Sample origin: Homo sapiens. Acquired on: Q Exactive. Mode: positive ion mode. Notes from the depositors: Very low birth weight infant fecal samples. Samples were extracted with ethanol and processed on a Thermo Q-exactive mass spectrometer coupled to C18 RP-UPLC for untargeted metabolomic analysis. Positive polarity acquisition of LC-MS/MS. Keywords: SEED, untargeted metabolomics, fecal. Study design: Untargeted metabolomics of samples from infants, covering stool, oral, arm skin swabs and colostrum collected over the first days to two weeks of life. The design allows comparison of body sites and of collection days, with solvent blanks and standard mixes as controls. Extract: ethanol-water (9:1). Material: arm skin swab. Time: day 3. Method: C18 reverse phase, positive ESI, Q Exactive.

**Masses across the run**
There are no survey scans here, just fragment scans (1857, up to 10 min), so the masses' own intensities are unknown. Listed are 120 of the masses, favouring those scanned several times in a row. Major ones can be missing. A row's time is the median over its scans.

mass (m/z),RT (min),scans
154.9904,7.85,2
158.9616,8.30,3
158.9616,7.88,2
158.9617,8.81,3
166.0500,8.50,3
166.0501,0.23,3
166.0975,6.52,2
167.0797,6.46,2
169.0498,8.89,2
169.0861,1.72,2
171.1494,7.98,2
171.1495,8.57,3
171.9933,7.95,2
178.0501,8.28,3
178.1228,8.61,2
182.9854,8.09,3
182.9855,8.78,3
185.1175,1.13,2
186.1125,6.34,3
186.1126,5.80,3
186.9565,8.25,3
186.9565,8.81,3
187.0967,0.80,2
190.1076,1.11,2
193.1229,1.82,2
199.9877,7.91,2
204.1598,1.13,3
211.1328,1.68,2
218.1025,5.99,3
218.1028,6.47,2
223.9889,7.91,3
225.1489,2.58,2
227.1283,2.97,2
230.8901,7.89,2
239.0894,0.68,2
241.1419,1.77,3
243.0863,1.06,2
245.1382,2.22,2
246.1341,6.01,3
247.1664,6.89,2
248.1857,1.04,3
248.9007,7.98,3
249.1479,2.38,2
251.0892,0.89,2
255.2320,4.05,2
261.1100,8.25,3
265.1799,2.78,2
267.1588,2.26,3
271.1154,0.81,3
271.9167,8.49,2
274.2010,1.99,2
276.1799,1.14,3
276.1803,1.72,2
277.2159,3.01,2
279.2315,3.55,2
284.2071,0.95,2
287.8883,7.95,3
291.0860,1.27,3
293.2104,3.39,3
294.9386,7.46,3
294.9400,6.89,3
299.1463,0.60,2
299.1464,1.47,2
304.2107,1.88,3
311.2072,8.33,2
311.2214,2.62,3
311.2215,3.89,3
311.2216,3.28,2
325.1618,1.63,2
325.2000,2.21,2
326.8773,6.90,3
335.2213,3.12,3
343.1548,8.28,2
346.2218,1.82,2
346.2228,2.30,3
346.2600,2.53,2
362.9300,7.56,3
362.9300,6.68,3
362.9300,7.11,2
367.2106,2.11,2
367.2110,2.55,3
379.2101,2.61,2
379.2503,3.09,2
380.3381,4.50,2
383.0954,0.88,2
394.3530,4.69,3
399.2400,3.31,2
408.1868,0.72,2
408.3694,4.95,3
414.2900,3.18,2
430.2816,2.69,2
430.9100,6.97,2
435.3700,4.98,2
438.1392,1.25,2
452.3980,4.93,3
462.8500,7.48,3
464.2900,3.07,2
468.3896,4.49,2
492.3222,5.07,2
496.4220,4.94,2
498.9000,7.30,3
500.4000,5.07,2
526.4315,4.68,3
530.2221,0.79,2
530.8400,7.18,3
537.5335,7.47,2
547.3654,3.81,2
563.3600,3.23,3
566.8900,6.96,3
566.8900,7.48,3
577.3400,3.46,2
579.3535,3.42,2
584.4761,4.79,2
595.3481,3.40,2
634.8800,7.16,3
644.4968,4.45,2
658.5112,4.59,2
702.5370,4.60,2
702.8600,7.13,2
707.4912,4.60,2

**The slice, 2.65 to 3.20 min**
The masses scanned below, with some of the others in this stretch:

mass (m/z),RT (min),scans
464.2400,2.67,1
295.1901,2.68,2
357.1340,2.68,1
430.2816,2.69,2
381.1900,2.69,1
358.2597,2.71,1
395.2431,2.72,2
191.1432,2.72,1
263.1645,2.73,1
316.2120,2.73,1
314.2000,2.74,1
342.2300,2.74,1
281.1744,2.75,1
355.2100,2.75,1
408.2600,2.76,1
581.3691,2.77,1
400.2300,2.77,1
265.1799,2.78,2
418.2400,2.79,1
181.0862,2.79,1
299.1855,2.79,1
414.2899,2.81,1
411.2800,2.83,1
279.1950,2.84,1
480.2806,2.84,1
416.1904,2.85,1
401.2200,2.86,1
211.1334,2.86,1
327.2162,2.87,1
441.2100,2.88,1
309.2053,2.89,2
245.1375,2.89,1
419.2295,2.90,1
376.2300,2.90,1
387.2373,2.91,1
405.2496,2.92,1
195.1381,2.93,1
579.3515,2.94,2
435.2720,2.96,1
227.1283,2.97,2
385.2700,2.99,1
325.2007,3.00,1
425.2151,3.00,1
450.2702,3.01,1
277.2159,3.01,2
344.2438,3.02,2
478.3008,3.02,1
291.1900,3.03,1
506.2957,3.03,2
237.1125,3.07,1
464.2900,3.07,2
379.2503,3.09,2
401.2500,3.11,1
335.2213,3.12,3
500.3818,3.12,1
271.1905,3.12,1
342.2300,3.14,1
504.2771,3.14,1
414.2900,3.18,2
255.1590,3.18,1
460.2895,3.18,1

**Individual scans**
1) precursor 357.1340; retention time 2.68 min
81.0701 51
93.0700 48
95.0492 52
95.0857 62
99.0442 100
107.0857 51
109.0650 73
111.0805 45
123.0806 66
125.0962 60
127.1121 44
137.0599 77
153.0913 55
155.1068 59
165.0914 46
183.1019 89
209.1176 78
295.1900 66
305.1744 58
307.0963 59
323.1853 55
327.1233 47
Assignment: C20H21O6+; most likely C20H20O6 as [M+H]+. No structure assigned. A better scan would help confirm this. Estimated probability 0.77.
Possible structures for C20H20O6 [M+H]+ (probability): Balanophonin, COc1cc(C2Oc3c(OC)cc(C=CC=O)cc3C2CO)ccc1O (0.23); not listed (0.77)
Assigned peaks: 327.1233: C19H19O5+ loss of CH2O; 307.0963: C19H15O4+; 209.1176: C12H17O3+; 183.1019: C10H15O3+; 165.0914: C10H13O2+; 155.1068: C9H15O2+; 153.0913: C9H13O2+; 137.0599: C8H9O2+; 127.1121: C8H15O+; 111.0805: C7H11O+; 109.0650: C7H9O+; 107.0857: C8H11+; 99.0442: C5H7O2+; 95.0857: C7H11+; 95.0492: C6H7O+; 93.0700: C7H9+; 81.0701: C6H9+

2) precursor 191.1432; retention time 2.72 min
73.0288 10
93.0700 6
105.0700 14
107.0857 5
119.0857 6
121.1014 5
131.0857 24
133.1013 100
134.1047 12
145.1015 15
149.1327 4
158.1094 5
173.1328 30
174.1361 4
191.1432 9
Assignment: Composition C13H19O+; not identified further. Estimated probability 1.00.
Assigned peaks: 191.1432: precursor; 173.1328: C13H17+ loss of H2O; 149.1327: C11H17+ loss of C2H2O; 145.1015: C11H13+ loss of C2H6O; 133.1013: C10H13+ loss of C3H6O; 131.0857: C10H11+ loss of C3H8O; 119.0857: C9H11+ loss of C4H8O; 107.0857: C8H11+ loss of C5H8O; 105.0700: C8H9+ loss of C5H10O; 93.0700: C7H9+ loss of C6H10O

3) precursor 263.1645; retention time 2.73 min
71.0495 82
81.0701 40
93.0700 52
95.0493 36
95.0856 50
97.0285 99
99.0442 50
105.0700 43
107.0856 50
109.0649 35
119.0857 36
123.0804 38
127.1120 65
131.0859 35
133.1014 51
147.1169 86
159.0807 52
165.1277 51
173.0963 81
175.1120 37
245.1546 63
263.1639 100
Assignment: Composition C16H23O3+; not identified further. Estimated probability 1.00.
Assigned peaks: 263.1639: precursor; 245.1546: C16H21O2+ loss of H2O; 175.1120: C12H15O+ loss of C4H8O2; 173.0963: C12H13O+ loss of C4H10O2; 165.1277: C11H17O+ loss of C5H6O2; 159.0807: C11H11O+; 147.1169: C11H15+; 133.1014: C10H13+; 131.0859: C10H11+; 127.1120: C8H15O+; 119.0857: C9H11+; 109.0649: C7H9O+; 107.0856: C8H11+; 105.0700: C8H9+; 99.0442: C5H7O2+; 97.0285: C5H5O2+; 95.0856: C7H11+; 95.0493: C6H7O+; 93.0700: C7H9+; 81.0701: C6H9+; 71.0495: C4H7O+

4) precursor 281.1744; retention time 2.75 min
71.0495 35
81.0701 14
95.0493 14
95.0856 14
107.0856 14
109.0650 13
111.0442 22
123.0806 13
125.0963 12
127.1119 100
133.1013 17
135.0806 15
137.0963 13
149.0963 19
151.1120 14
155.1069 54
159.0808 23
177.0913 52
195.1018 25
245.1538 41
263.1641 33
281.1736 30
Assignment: Composition C16H25O4+; not identified further. Estimated probability 0.99.
Assigned peaks: 281.1736: precursor; 263.1641: C16H23O3+ loss of H2O; 245.1538: C16H21O2+ loss of 2 H2O; 195.1018: C11H15O3+ loss of C5H10O; 177.0913: C11H13O2+; 155.1069: C9H15O2+; 151.1120: C10H15O+; 149.0963: C10H13O+; 137.0963: C9H13O+; 135.0806: C9H11O+; 133.1013: C10H13+; 127.1119: C8H15O+; 111.0442: C6H7O2+; 109.0650: C7H9O+; 107.0856: C8H11+; 95.0856: C7H11+; 95.0493: C6H7O+; 81.0701: C6H9+; 71.0495: C4H7O+

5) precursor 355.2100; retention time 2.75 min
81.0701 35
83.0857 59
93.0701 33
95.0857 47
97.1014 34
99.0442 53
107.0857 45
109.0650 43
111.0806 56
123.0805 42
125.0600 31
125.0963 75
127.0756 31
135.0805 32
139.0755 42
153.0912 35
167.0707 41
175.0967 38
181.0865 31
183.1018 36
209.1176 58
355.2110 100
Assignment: Composition C19H31O6+; not identified further. Estimated probability 0.93.
Assigned peaks: 355.2110: precursor; 209.1176: C12H17O3+; 183.1018: C10H15O3+; 181.0865: C10H13O3+; 175.0967: C8H15O4+; 167.0707: C9H11O3+; 153.0912: C9H13O2+; 139.0755: C8H11O2+; 135.0805: C9H11O+; 127.0756: C7H11O2+; 125.0600: C7H9O2+; 111.0806: C7H11O+; 109.0650: C7H9O+; 107.0857: C8H11+; 99.0442: C5H7O2+; 97.1014: C7H13+; 95.0857: C7H11+; 93.0701: C7H9+; 83.0857: C6H11+; 81.0701: C6H9+

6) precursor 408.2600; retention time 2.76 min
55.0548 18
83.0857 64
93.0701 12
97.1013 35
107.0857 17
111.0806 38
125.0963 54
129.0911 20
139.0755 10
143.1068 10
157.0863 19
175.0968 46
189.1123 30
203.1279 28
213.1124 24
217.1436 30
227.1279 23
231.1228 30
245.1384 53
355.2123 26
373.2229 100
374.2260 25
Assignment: C19H38NO8+; most likely C19H34O8 as [M+NH4]+. No structure assigned. Estimated probability 0.99.
Assigned peaks: 373.2229: C19H33O7+ loss of H2O + NH3; 355.2123: C19H31O6+ loss of 2 H2O + NH3; 245.1384: C12H21O5+; 231.1228: C11H19O5+; 217.1436: C11H21O4+; 213.1124: C11H17O4+; 203.1279: C10H19O4+; 189.1123: C9H17O4+; 175.0968: C8H15O4+; 157.0863: C8H13O3+; 143.1068: C8H15O2+; 139.0755: C8H11O2+; 129.0911: C7H13O2+; 111.0806: C7H11O+; 107.0857: C8H11+; 97.1013: C7H13+; 93.0701: C7H9+; 83.0857: C6H11+; 55.0548: C4H7+

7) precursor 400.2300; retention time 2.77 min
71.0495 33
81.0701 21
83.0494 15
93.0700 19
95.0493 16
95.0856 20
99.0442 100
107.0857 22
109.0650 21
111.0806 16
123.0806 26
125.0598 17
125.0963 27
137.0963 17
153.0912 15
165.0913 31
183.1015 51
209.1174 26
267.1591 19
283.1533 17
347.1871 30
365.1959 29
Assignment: C20H34NO7+; most likely C20H30O7 as [M+NH4]+. No structure assigned. Estimated probability 0.93.
Assigned peaks: 365.1959: C20H29O6+ loss of H2O + NH3; 347.1871: C20H27O5+ loss of 2 H2O + NH3; 283.1533: C15H23O5+; 267.1591: C15H23O4+; 209.1174: C12H17O3+; 183.1015: C10H15O3+; 165.0913: C10H13O2+; 153.0912: C9H13O2+; 137.0963: C9H13O+; 125.0598: C7H9O2+; 111.0806: C7H11O+; 109.0650: C7H9O+; 107.0857: C8H11+; 99.0442: C5H7O2+; 95.0856: C7H11+; 95.0493: C6H7O+; 93.0700: C7H9+; 83.0494: C5H7O+; 81.0701: C6H9+; 71.0495: C4H7O+

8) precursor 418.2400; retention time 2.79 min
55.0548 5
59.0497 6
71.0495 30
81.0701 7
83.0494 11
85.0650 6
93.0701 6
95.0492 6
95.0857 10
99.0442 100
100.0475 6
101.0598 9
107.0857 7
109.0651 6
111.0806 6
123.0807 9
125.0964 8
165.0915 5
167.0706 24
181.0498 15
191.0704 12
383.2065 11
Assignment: C20H36NO8+; most likely C20H32O8 as [M+NH4]+. No structure assigned. Estimated probability 0.92.
Assigned peaks: 383.2065: C20H31O7+ loss of H2O + NH3; 191.0704: C11H11O3+; 181.0498: C9H9O4+; 167.0706: C9H11O3+; 165.0915: C10H13O2+; 111.0806: C7H11O+; 109.0651: C7H9O+; 107.0857: C8H11+; 101.0598: C5H9O2+; 99.0442: C5H7O2+; 95.0857: C7H11+; 95.0492: C6H7O+; 93.0701: C7H9+; 85.0650: C5H9O+; 83.0494: C5H7O+; 81.0701: C6H9+; 71.0495: C4H7O+; 59.0497: C3H7O+; 55.0548: C4H7+

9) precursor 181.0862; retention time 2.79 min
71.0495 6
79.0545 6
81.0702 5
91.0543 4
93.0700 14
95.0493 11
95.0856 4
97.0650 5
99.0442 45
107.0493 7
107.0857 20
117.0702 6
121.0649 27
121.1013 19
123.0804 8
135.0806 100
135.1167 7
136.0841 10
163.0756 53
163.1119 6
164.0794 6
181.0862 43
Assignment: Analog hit: Phloroglucinol | Oc1cc(O)cc(O)c1 | [M+H]+ | delta +54.0470 | +C4H6. Likely C10H12O3, observed as [M+H]+. The scaffold is a hypothesis.
Assigned peaks: 181.0862: precursor; 163.0756: C10H11O2+ loss of H2O; 135.0806: C9H11O+ loss of CH2O2; 121.0649: C8H9O+ loss of C2H4O2; 107.0857: C8H11+ loss of C2H2O3; 99.0442: C5H7O2+ loss of C5H6O; 71.0495: C4H7O+

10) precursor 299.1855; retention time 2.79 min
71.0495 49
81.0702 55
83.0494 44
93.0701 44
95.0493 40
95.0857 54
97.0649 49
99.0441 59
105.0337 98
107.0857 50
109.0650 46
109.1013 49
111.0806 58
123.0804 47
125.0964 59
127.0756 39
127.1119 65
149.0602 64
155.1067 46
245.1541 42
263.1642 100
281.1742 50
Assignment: Ion formula probably C16H27O5+. Estimated probability 0.79.
Assigned peaks: 281.1742: C16H25O4+ loss of H2O; 263.1642: C16H23O3+ loss of 2 H2O; 245.1541: C16H21O2+ loss of 3 H2O; 155.1067: C9H15O2+; 149.0602: C9H9O2+; 127.1119: C8H15O+; 127.0756: C7H11O2+; 111.0806: C7H11O+; 109.1013: C8H13+; 109.0650: C7H9O+; 107.0857: C8H11+; 105.0337: C7H5O+; 99.0441: C5H7O2+; 97.0649: C6H9O+; 95.0857: C7H11+; 95.0493: C6H7O+; 93.0701: C7H9+; 83.0494: C5H7O+; 81.0702: C6H9+; 71.0495: C4H7O+

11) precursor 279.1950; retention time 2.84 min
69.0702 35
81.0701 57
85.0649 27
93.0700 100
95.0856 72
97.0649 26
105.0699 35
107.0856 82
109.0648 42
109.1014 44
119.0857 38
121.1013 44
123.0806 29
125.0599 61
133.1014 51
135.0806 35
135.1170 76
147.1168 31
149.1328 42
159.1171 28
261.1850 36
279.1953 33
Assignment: Composition C17H27O3+; not identified further. Estimated probability 1.00.
Assigned peaks: 279.1953: precursor; 261.1850: C17H25O2+ loss of H2O; 159.1171: C12H15+; 149.1328: C11H17+; 147.1168: C11H15+; 135.1170: C10H15+; 135.0806: C9H11O+; 133.1014: C10H13+; 125.0599: C7H9O2+; 119.0857: C9H11+; 109.1014: C8H13+; 109.0648: C7H9O+; 107.0856: C8H11+; 105.0699: C8H9+; 97.0649: C6H9O+; 95.0856: C7H11+; 93.0700: C7H9+; 85.0649: C5H9O+; 81.0701: C6H9+; 69.0702: C5H9+

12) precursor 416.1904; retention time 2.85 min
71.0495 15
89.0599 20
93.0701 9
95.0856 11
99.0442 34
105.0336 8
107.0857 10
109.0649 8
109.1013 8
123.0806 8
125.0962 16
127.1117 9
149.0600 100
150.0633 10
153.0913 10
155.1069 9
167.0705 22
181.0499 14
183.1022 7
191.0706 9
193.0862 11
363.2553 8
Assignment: C19H30NO9+; most likely C19H26O9 as [M+NH4]+. No structure assigned. Estimated probability 0.93. Class: Benzene and substituted derivatives.
Possible structures for C19H26O9 [M+NH4]+ (probability): O=C(CCC(=O)OCCOCCOC(=O)c1ccccc1)OCCOCCO (in silico) (0.11); not listed (0.89)
Assigned peaks: 193.0862: C11H13O3+; 191.0706: C11H11O3+; 183.1022: C10H15O3+; 181.0499: C9H9O4+; 167.0705: C9H11O3+; 155.1069: C9H15O2+; 153.0913: C9H13O2+; 149.0600: C9H9O2+; 127.1117: C8H15O+; 109.1013: C8H13+; 109.0649: C7H9O+; 107.0857: C8H11+; 105.0336: C7H5O+; 99.0442: C5H7O2+; 95.0856: C7H11+; 93.0701: C7H9+; 89.0599: C4H9O2+; 71.0495: C4H7O+

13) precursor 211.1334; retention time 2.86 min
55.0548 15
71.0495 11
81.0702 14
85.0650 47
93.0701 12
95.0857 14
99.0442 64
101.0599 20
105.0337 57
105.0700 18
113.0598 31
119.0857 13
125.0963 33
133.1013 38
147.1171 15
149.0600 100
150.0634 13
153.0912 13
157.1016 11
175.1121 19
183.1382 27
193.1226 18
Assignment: Composition C12H19O3+; not identified further. Estimated probability 1.00.
Assigned peaks: 193.1226: C12H17O2+ loss of H2O; 183.1382: C11H19O2+ loss of CO; 175.1121: C12H15O+ loss of 2 H2O; 157.1016: C12H13+ loss of 3 H2O; 153.0912: C9H13O2+ loss of C3H6O; 149.0600: C9H9O2+; 147.1171: C11H15+ loss of CH2O2 + H2O; 133.1013: C10H13+ loss of C2H6O3; 119.0857: C9H11+ loss of C3H8O3; 113.0598: C6H9O2+ loss of C6H10O; 105.0700: C8H9+; 105.0337: C7H5O+; 101.0599: C5H9O2+; 99.0442: C5H7O2+; 95.0857: C7H11+; 93.0701: C7H9+; 85.0650: C5H9O+; 81.0702: C6H9+; 71.0495: C4H7O+; 55.0548: C4H7+

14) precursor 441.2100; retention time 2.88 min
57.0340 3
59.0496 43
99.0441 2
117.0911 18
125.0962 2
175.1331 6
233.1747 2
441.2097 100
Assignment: C20H34NaO9+; most likely C20H34O9 as [M+Na]+. No structure assigned. Estimated probability 0.98.
Assigned peaks: 441.2097: precursor; 233.1747: C12H25O4+; 175.1331: C9H19O3+; 117.0911: C6H13O2+; 99.0441: C5H7O2+; 59.0496: C3H7O+; 57.0340: C3H5O+

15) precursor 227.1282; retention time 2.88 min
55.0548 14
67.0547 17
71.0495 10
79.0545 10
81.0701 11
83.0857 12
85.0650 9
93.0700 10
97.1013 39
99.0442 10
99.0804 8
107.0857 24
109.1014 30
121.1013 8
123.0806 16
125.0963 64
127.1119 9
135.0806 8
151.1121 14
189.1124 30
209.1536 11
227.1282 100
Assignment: Composition C12H19O4+; not identified further. Estimated probability 1.00.
Assigned peaks: 227.1282: precursor; 189.1124: C9H17O4+ loss of C3H2; 151.1121: C10H15O+ loss of C2H4O3; 135.0806: C9H11O+ loss of C3H8O3; 127.1119: C8H15O+; 109.1014: C8H13+; 107.0857: C8H11+; 99.0804: C6H11O+; 99.0442: C5H7O2+; 97.1013: C7H13+; 93.0700: C7H9+; 85.0650: C5H9O+; 83.0857: C6H11+; 81.0701: C6H9+; 79.0545: C6H7+; 71.0495: C4H7O+; 67.0547: C5H7+; 55.0548: C4H7+

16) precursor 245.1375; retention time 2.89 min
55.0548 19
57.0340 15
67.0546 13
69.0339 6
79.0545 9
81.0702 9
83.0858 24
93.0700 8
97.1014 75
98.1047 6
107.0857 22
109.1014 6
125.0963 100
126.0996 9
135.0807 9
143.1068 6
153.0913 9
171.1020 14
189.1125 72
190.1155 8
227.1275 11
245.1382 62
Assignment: Composition C12H21O5+; not identified further. Estimated probability 1.00.
Assigned peaks: 245.1382: precursor; 227.1275: C12H19O4+ loss of H2O; 189.1125: C9H17O4+ loss of C3H4O; 171.1020: C9H15O3+ loss of C3H6O2; 153.0913: C9H13O2+ loss of C3H8O3; 143.1068: C8H15O2+; 135.0807: C9H11O+; 109.1014: C8H13+; 107.0857: C8H11+; 97.1014: C7H13+; 93.0700: C7H9+; 83.0858: C6H11+; 81.0702: C6H9+; 79.0545: C6H7+; 69.0339: C4H5O+; 67.0546: C5H7+; 57.0340: C3H5O+; 55.0548: C4H7+

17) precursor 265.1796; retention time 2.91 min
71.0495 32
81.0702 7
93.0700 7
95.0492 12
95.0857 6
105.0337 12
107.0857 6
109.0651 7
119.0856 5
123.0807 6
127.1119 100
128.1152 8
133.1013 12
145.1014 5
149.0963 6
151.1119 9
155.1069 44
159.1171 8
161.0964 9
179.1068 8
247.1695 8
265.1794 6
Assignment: Composition C16H25O3+; not identified further. Estimated probability 0.98.
Assigned peaks: 265.1794: precursor; 247.1695: C16H23O2+ loss of H2O; 179.1068: C11H15O2+ loss of C5H10O; 161.0964: C11H13O+; 159.1171: C12H15+; 155.1069: C9H15O2+; 151.1119: C10H15O+; 149.0963: C10H13O+; 145.1014: C11H13+; 133.1013: C10H13+; 127.1119: C8H15O+; 119.0856: C9H11+; 109.0651: C7H9O+; 107.0857: C8H11+; 105.0337: C7H5O+; 95.0857: C7H11+; 95.0492: C6H7O+; 93.0700: C7H9+; 81.0702: C6H9+; 71.0495: C4H7O+

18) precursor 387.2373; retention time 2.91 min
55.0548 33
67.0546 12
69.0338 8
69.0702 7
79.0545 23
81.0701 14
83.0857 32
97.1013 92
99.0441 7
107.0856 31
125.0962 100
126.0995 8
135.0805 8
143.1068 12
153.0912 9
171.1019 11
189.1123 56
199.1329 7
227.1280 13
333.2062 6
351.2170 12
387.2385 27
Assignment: Composition C20H35O7+; not identified further. Estimated probability 1.00.
Assigned peaks: 387.2385: precursor; 351.2170: C20H31O5+ loss of 2 H2O; 333.2062: C20H29O4+ loss of 3 H2O; 227.1280: C12H19O4+; 199.1329: C11H19O3+; 189.1123: C9H17O4+; 171.1019: C9H15O3+; 153.0912: C9H13O2+; 143.1068: C8H15O2+; 135.0805: C9H11O+; 107.0856: C8H11+; 99.0441: C5H7O2+; 97.1013: C7H13+; 83.0857: C6H11+; 81.0701: C6H9+; 79.0545: C6H7+; 69.0702: C5H9+; 69.0338: C4H5O+; 67.0546: C5H7+; 55.0548: C4H7+

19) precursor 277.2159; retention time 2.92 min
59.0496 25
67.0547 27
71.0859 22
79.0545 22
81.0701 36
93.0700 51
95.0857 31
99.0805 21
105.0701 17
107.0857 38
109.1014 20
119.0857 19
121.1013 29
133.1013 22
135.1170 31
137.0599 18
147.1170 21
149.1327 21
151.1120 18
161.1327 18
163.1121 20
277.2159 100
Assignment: Composition C18H29O2+; not identified further. Estimated probability 1.00.
Assigned peaks: 277.2159: precursor; 163.1121: C11H15O+; 161.1327: C12H17+; 151.1120: C10H15O+; 149.1327: C11H17+; 147.1170: C11H15+; 137.0599: C8H9O2+; 135.1170: C10H15+; 133.1013: C10H13+; 119.0857: C9H11+; 109.1014: C8H13+; 107.0857: C8H11+; 105.0701: C8H9+; 99.0805: C6H11O+; 95.0857: C7H11+; 93.0700: C7H9+; 81.0701: C6H9+; 79.0545: C6H7+; 71.0859: C5H11+; 67.0547: C5H7+; 59.0496: C3H7O+

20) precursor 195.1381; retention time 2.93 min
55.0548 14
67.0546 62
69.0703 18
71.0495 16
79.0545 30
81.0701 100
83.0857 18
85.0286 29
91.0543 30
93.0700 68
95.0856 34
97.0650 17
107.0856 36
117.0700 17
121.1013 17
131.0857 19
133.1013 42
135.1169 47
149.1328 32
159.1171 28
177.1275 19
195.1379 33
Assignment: Composition C12H19O2+; not identified further. Estimated probability 1.00.
Assigned peaks: 195.1379: precursor; 177.1275: C12H17O+ loss of H2O; 159.1171: C12H15+ loss of 2 H2O; 149.1328: C11H17+ loss of CH2O2; 135.1169: C10H15+ loss of C2H4O2; 133.1013: C10H13+ loss of C2H6O2; 131.0857: C10H11+; 117.0700: C9H9+; 107.0856: C8H11+ loss of C4H8O2; 97.0650: C6H9O+ loss of C6H10O; 95.0856: C7H11+; 93.0700: C7H9+; 91.0543: C7H7+; 85.0286: C4H5O2+; 83.0857: C6H11+; 81.0701: C6H9+; 79.0545: C6H7+; 71.0495: C4H7O+; 69.0703: C5H9+; 67.0546: C5H7+; 55.0548: C4H7+

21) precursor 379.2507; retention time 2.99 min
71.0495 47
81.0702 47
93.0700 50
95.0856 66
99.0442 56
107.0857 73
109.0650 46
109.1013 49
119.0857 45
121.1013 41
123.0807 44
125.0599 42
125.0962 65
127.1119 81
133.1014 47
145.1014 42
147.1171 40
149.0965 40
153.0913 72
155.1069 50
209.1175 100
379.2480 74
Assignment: C22H35O5+; most likely C22H34O5 as [M+H]+. No structure assigned. Estimated probability 0.82.
Assigned peaks: 379.2480: precursor; 209.1175: C12H17O3+; 155.1069: C9H15O2+; 153.0913: C9H13O2+; 149.0965: C10H13O+; 147.1171: C11H15+; 145.1014: C11H13+; 133.1014: C10H13+; 127.1119: C8H15O+; 125.0599: C7H9O2+; 119.0857: C9H11+; 109.1013: C8H13+; 109.0650: C7H9O+; 107.0857: C8H11+; 99.0442: C5H7O2+; 95.0856: C7H11+; 93.0700: C7H9+; 81.0702: C6H9+; 71.0495: C4H7O+

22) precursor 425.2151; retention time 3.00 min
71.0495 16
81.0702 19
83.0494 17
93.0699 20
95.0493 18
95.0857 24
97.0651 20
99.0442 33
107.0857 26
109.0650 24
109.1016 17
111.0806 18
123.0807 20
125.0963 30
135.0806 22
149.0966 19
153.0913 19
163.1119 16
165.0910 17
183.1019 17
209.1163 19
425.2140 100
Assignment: Ion formula probably C20H34NaO8+. This ion alone may not settle the call. Estimated probability 0.66.
Assigned peaks: 425.2140: precursor; 183.1019: C10H15O3+; 165.0910: C10H13O2+; 163.1119: C11H15O+; 153.0913: C9H13O2+; 149.0966: C10H13O+; 135.0806: C9H11O+; 111.0806: C7H11O+; 109.1016: C8H13+; 109.0650: C7H9O+; 107.0857: C8H11+; 99.0442: C5H7O2+; 97.0651: C6H9O+; 95.0857: C7H11+; 95.0493: C6H7O+; 93.0699: C7H9+; 83.0494: C5H7O+; 81.0702: C6H9+; 71.0495: C4H7O+

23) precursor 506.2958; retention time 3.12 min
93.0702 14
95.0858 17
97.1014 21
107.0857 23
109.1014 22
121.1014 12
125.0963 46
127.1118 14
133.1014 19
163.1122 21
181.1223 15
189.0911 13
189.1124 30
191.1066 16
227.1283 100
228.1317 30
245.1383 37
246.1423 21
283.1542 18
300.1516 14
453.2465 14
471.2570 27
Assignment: C24H44NO10+; most likely C24H40O10 as [M+NH4]+. No structure assigned. Estimated probability 0.84.
Assigned peaks: 471.2570: C24H39O9+ loss of H2O + NH3; 453.2465: C24H37O8+ loss of 2 H2O + NH3; 283.1542: C15H23O5+; 246.1423: C19H18+•; 245.1383: C12H21O5+; 227.1283: C12H19O4+; 191.1066: C12H15O2+; 189.1124: C9H17O4+; 189.0911: C12H13O2+; 181.1223: C11H17O2+; 163.1122: C11H15O+; 133.1014: C10H13+; 127.1118: C8H15O+; 109.1014: C8H13+; 107.0857: C8H11+; 97.1014: C7H13+; 95.0858: C7H11+; 93.0702: C7H9+

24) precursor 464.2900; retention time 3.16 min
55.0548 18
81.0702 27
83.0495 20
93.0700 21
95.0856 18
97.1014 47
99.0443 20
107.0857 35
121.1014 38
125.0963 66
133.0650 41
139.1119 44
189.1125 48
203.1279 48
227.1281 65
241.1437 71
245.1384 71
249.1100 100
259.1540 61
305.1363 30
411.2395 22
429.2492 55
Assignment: Small ions: 107.0857 C8H11+, 97.1014 C7H13+, 95.0856 C7H11+, 93.0700 C7H9+, 81.0702 C6H9+, 55.0548 C4H7+. Formula: undetermined. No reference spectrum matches.

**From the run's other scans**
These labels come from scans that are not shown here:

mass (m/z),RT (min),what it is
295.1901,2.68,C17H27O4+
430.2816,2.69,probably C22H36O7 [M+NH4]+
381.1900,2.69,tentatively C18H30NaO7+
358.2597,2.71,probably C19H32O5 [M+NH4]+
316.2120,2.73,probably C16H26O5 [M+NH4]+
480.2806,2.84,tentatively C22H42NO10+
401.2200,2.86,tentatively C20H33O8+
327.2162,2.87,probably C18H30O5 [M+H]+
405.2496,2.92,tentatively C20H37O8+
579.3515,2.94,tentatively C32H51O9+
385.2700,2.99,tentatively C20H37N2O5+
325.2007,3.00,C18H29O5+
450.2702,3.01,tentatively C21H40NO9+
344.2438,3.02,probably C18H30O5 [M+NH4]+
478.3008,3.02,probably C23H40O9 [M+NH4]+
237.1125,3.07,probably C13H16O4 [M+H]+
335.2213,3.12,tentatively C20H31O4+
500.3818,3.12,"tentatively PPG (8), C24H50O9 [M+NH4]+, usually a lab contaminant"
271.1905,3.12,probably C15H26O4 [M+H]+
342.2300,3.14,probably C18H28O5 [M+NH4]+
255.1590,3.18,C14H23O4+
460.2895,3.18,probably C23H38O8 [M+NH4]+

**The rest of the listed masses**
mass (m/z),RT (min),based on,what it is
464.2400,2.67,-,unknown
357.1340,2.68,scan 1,probably C20H20O6 [M+H]+
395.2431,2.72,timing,probably [M+H-H2O]+ of the molecule that gives 430.2816 (C22H36O7)
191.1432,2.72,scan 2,C13H19O+
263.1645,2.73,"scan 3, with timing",probably [M+H-2H2O]+ of the molecule that gives 316.2120 (C16H26O5)
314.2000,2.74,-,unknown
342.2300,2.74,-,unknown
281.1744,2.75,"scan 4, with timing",probably [M+H-H2O]+ of the molecule that gives 316.2120 (C16H26O5)
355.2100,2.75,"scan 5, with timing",probably [M+H-2H2O]+ of the molecule that gives 408.2600 (C19H34O8)
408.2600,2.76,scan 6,probably C19H34O8 [M+NH4]+
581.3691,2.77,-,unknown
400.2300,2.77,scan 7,probably C20H30O7 [M+NH4]+
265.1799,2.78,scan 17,C16H25O3+
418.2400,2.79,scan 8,probably C20H32O8 [M+NH4]+
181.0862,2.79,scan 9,probably C10H12O3 [M+H]+
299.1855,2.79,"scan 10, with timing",probably [M+H]+ of the molecule that gives 316.2120 (C16H26O5)
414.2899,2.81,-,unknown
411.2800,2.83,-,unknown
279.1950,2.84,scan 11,C17H27O3+
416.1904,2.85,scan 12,probably C19H26O9 [M+NH4]+
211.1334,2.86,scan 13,C12H19O3+
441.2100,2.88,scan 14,probably C20H34O9 [M+Na]+
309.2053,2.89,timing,probably [M+H-H2O]+ of the molecule that gives 327.2162 (C18H30O5)
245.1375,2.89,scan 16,C12H21O5+
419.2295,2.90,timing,probably [M+H]+ of the molecule that gives 441.2100 (C20H34O9)
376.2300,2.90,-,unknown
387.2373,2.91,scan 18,C20H35O7+
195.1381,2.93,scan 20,C12H19O2+
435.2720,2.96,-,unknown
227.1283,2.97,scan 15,C12H19O4+
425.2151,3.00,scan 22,tentatively C20H34NaO8+
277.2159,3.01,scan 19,C18H29O2+
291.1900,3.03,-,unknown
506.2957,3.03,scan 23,probably C24H40O10 [M+NH4]+
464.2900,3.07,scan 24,unknown
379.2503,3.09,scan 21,probably C22H34O5 [M+H]+
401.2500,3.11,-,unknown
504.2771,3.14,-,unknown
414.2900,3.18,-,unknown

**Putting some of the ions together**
- At 2.69 min, 2 masses probably come from one molecule, C22H36O7: 430.2816 [M+NH4]+ and 395.2431 [M+H-H2O]+.
- At 2.73 min, 4 masses probably come from one molecule, C16H26O5: 316.2120 [M+NH4]+, 299.1855 [M+H]+, 281.1744 [M+H-H2O]+ and 263.1645 [M+H-2H2O]+.
- At 2.76 min, 2 masses probably come from one molecule, C19H34O8: 408.2600 [M+NH4]+ and 355.2100 [M+H-2H2O]+.
- At 2.87 min, 2 masses probably come from one molecule, C18H30O5: 327.2162 [M+H]+ and 309.2053 [M+H-H2O]+.
- At 2.88 min, 2 masses probably come from one molecule, C20H34O9: 441.2100 [M+Na]+ and 419.2295 [M+H]+.